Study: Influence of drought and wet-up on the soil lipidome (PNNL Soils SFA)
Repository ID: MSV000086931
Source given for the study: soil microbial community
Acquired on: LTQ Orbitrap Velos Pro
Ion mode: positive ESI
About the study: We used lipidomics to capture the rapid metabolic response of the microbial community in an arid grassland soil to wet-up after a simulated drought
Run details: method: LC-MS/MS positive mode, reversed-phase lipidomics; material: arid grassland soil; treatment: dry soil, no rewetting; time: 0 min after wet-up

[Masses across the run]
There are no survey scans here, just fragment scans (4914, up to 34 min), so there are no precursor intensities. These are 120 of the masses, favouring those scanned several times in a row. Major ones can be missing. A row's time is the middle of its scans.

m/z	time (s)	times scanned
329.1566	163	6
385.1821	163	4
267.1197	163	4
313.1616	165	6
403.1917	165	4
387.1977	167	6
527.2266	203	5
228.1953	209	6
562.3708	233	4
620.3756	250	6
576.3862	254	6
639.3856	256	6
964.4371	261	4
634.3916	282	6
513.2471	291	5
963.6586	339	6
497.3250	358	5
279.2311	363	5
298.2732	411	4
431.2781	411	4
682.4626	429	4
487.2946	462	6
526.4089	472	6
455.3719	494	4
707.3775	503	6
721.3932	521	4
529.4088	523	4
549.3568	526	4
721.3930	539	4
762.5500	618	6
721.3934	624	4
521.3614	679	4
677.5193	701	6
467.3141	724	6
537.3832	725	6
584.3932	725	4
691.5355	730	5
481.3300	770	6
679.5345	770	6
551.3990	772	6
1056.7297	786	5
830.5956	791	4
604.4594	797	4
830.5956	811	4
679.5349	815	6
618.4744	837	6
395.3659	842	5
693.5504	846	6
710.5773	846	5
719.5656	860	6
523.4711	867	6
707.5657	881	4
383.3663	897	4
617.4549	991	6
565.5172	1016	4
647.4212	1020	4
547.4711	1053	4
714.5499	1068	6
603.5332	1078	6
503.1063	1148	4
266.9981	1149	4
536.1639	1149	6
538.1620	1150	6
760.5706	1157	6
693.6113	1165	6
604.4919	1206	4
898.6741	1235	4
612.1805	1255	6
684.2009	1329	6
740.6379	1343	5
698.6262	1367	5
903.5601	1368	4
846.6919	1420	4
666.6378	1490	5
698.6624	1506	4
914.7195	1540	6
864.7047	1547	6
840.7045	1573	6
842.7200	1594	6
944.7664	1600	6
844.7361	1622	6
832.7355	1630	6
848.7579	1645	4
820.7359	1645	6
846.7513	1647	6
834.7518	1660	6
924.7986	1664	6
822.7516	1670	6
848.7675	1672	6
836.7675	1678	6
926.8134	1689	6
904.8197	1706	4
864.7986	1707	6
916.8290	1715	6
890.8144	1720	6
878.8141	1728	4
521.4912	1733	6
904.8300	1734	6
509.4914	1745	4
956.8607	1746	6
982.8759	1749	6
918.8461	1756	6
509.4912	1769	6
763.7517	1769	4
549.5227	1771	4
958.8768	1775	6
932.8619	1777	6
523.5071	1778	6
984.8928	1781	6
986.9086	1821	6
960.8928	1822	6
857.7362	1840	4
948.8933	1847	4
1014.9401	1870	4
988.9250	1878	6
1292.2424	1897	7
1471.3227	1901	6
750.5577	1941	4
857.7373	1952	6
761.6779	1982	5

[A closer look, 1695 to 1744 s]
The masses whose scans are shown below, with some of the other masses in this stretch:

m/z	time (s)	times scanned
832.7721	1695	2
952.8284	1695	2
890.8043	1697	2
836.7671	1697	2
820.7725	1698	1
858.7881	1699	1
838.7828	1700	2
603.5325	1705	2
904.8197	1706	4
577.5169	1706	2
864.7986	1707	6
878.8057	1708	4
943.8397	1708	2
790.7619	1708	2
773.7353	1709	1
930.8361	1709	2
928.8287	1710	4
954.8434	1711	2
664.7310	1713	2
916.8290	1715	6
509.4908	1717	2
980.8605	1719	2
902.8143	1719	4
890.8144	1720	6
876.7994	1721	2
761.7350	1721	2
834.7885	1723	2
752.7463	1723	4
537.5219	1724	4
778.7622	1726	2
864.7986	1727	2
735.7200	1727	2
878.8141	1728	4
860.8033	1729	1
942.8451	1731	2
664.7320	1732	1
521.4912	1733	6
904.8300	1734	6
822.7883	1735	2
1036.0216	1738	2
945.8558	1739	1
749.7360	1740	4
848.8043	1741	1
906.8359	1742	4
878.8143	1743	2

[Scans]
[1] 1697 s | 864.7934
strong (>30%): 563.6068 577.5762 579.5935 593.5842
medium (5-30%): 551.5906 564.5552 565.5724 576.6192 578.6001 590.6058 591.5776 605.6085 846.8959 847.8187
The ion is C54H106NO6+. This scan alone may not settle the call. (p = 0.97).
Assigned peaks:
593.5842 C39H77O3+

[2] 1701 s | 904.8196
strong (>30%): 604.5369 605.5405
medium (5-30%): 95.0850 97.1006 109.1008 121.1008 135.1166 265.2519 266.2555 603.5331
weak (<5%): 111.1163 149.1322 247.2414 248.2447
The ion is C57H108NO6+. What was isolated is the M+2 isotope of that ion.

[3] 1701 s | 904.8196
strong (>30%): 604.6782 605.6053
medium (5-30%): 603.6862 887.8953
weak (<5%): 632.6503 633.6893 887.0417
Ion formula probably C57H108NO6+. What was isolated is the M+2 isotope of that ion.

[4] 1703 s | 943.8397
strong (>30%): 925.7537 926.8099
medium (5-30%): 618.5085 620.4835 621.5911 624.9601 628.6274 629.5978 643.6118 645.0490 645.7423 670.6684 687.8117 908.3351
Ion formula probably C59H111N2O6+. This ion alone may not settle the call. (p = 0.89).
Assigned peaks:
618.5085 C38H68NO5+
620.4835 C37H66NO6+
621.5911 C39H77N2O3+
628.6274 C42H80N2O+•
629.5978 C41H77N2O2+
643.6118 C42H79N2O2+
670.6684 C42H88NO4+
926.8099 C59H108NO6+ (loss of NH3)

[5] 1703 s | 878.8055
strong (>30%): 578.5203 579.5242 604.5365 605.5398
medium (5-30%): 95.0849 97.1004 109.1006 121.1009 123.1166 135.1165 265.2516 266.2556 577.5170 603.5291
The ion is C55H106NO6+. What was isolated is the M+2 isotope of that ion.

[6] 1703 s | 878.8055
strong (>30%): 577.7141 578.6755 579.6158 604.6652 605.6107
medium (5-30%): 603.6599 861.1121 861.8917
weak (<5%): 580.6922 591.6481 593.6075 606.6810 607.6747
Ion formula probably C55H106NO6+. What was isolated is the M+2 isotope of that ion.

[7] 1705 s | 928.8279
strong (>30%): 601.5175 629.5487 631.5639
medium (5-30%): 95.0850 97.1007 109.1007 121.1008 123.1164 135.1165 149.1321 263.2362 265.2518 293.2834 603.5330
Level 3: TG 56:4 | C59H106O6 | [M+NH4]+.
Assigned peaks:
95.0850 C7H11+
97.1007 C7H13+
109.1007 C8H13+
121.1008 C9H13+
123.1164 C9H15+
135.1165 C10H15+
149.1321 C11H17+
263.2362 C18H31O+
265.2518 C18H33O+
293.2834 C20H37O+
601.5175 C39H69O4+
603.5330 C39H71O4+
629.5487 C41H73O4+
631.5639 C41H75O4+

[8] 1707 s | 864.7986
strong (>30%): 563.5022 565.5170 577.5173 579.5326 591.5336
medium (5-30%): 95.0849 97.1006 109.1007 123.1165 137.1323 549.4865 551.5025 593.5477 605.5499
[M+NH4]+ of TG 51:1, C54H102O6 (rule-based lipid annotation).
Assigned peaks:
95.0849 C7H11+
97.1006 C7H13+
109.1007 C8H13+
123.1165 C9H15+
137.1323 C10H17+
549.4865 C35H65O4+
551.5025 C35H67O4+
563.5022 C36H67O4+
565.5170 C36H69O4+
577.5173 C37H69O4+
579.5326 C37H71O4+
591.5336 C38H71O4+
593.5477 C38H73O4+
605.5499 C39H73O4+

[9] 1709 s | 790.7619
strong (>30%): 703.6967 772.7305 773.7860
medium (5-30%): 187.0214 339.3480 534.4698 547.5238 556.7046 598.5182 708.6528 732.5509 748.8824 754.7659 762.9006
Ion formula probably C51H100NO4+. This scan alone may not settle the call. (p = 0.70).
Assigned peaks:
772.7305 C51H96O4+•

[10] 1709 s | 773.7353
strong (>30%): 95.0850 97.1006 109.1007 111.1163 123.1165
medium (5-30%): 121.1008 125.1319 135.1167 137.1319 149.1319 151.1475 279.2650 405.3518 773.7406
Ion formula probably C51H97O4+. (p = 0.68).
Assigned peaks:
95.0850 C7H11+
97.1006 C7H13+
109.1007 C8H13+
111.1163 C8H15+
121.1008 C9H13+
123.1165 C9H15+
125.1319 C9H17+
135.1167 C10H15+
137.1319 C10H17+
149.1319 C11H17+
151.1475 C11H19+
405.3518 C30H45+
773.7406 precursor

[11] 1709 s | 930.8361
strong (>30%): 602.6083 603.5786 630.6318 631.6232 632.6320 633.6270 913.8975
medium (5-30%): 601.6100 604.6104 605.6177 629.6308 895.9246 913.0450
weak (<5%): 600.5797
Ion formula probably C59H110NO6+. What was isolated is the M+2 isotope of that ion.

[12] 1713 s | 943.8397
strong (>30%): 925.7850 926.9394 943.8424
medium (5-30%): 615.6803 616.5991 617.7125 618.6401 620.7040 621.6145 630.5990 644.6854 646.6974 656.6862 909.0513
Ion formula probably C59H111N2O6+. This ion alone may not settle the call.

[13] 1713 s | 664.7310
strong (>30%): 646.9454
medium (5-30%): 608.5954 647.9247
Reads as inorganic or metal-containing ion. This scan alone may not settle the call. (p = 0.78)

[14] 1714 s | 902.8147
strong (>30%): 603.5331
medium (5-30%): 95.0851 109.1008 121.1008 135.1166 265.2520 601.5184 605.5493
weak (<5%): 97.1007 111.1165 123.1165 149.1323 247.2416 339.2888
Lipid: TG 54:3 (C57H104O6, [M+NH4]+).
Assigned peaks:
95.0851 C7H11+
97.1007 C7H13+
109.1008 C8H13+
121.1008 C9H13+
135.1166 C10H15+
247.2416 C18H31+
265.2520 C18H33O+
339.2888 C21H39O3+
601.5184 C39H69O4+
603.5331 C39H71O4+
605.5493 C39H73O4+

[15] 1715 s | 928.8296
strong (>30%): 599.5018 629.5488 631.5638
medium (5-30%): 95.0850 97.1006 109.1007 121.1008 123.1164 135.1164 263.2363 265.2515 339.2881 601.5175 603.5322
triacylglycerol; TG 56:4; C59H106O6; [M+NH4]+.
Assigned peaks:
95.0850 C7H11+
97.1006 C7H13+
109.1007 C8H13+
121.1008 C9H13+
123.1164 C9H15+
135.1164 C10H15+
263.2363 C18H31O+
265.2515 C18H33O+
339.2881 C21H39O3+
599.5018 C39H67O4+
601.5175 C39H69O4+
603.5322 C39H71O4+
629.5488 C41H73O4+
631.5638 C41H75O4+

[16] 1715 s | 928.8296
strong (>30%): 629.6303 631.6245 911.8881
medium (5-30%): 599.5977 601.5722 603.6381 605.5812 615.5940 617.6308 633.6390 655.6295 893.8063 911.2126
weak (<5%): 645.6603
The ion is C59H110NO6+. (p = 0.90).
Assigned peaks:
599.5977 C38H79O4+
601.5722 C37H77O5+

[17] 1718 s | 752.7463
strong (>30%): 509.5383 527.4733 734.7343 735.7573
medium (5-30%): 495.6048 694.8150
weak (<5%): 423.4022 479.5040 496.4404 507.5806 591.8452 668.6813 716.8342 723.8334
Likely the lipid Cer 48:0;O3 (C48H97NO4, [M+H]+).

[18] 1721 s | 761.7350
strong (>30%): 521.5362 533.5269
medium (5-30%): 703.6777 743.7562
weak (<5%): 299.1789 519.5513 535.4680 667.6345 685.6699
Ion formula probably C50H97O4+. This scan alone may not settle the call. Some main peaks are unassigned, so the spectrum may be mixed.

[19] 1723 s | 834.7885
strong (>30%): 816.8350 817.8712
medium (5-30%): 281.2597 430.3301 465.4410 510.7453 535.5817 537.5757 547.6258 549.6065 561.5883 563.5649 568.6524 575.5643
Ion formula probably C53H104NO5+.

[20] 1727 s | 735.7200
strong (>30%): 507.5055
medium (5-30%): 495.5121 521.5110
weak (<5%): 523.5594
Ion formula probably C48H95O4+. This scan alone may not settle the call. Some main peaks are unassigned, so the spectrum may be mixed.

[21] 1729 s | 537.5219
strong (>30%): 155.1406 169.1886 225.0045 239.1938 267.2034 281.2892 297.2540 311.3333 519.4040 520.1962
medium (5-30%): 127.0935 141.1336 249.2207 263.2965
Ion formula probably C35H69O3+. This scan alone may not settle the call.

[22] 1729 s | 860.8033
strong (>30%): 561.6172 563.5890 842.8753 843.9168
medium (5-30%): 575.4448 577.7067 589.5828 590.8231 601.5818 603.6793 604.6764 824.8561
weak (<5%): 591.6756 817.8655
Ion formula probably C55H106NO5+. This ion alone may not settle the call.

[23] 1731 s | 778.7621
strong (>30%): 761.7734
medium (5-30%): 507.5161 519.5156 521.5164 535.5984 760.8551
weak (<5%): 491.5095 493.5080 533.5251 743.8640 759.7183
Ion formula probably C50H100NO4+. This scan alone may not settle the call. Some main peaks are unassigned, so the spectrum may be mixed.

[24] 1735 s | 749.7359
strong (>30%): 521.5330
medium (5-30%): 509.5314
Ion formula probably C49H97O4+.

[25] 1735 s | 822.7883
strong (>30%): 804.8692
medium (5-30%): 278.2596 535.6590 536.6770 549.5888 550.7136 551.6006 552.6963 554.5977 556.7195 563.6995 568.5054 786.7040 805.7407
Ion formula probably C52H104NO5+.

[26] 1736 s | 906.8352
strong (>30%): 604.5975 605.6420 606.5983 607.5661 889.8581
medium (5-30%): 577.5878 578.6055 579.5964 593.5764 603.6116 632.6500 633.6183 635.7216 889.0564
Ion formula probably C57H110NO6+. What was isolated is the M+2 isotope of that ion.

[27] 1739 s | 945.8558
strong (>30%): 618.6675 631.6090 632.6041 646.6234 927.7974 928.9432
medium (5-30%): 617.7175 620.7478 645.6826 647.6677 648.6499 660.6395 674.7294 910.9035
Ion formula probably C59H113N2O6+. This ion alone may not settle the call.

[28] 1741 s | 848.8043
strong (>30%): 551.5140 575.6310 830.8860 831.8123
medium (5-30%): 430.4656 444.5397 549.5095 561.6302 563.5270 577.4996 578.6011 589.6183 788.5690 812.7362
Ion formula probably C54H106NO5+.

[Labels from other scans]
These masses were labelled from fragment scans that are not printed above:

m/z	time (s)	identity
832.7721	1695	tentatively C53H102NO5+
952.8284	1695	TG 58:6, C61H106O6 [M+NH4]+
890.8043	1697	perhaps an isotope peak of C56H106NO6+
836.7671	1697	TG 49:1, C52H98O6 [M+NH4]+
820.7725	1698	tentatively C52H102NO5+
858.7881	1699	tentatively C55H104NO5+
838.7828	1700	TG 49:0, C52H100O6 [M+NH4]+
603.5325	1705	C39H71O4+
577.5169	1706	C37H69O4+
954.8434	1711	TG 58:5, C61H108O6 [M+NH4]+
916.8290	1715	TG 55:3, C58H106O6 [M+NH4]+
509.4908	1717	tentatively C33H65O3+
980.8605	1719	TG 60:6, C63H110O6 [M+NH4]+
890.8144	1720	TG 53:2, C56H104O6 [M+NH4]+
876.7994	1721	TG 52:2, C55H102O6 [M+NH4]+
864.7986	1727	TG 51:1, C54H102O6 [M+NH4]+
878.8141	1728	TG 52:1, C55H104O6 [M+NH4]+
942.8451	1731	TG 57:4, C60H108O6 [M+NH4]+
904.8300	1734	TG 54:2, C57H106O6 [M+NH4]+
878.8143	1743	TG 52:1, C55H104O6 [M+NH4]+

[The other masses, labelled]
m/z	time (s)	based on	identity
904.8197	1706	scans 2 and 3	perhaps an isotope peak of C57H108NO6+
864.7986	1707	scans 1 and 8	TG 51:1, C54H102O6 [M+NH4]+
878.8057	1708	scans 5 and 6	perhaps an isotope peak of C55H106NO6+
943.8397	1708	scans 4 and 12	tentatively C59H111N2O6+
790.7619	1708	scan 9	tentatively C51H100NO4+
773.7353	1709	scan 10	tentatively C51H97O4+
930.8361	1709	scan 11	perhaps an isotope peak of C59H110NO6+
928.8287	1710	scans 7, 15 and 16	TG 56:4, C59H106O6 [M+NH4]+
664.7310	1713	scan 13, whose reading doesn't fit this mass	unknown
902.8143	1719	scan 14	TG 54:3, C57H104O6 [M+NH4]+
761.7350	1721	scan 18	tentatively C50H97O4+ (the spectrum may be mixed)
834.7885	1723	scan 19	tentatively C53H104NO5+
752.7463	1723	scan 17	likely Cer 48:0;O3, C48H97NO4 [M+H]+
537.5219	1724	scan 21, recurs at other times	tentatively C35H69O3+ (perhaps background, or a peak's tail)
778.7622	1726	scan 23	tentatively C50H100NO4+ (the spectrum may be mixed)
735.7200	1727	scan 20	tentatively C48H95O4+ (the spectrum may be mixed)
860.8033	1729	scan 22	tentatively C55H106NO5+
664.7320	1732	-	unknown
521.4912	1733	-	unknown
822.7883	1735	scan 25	tentatively C52H104NO5+
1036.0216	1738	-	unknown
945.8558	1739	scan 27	tentatively C59H113N2O6+
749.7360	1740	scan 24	tentatively C49H97O4+
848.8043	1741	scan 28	tentatively C54H106NO5+
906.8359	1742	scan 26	perhaps an isotope peak of C57H110NO6+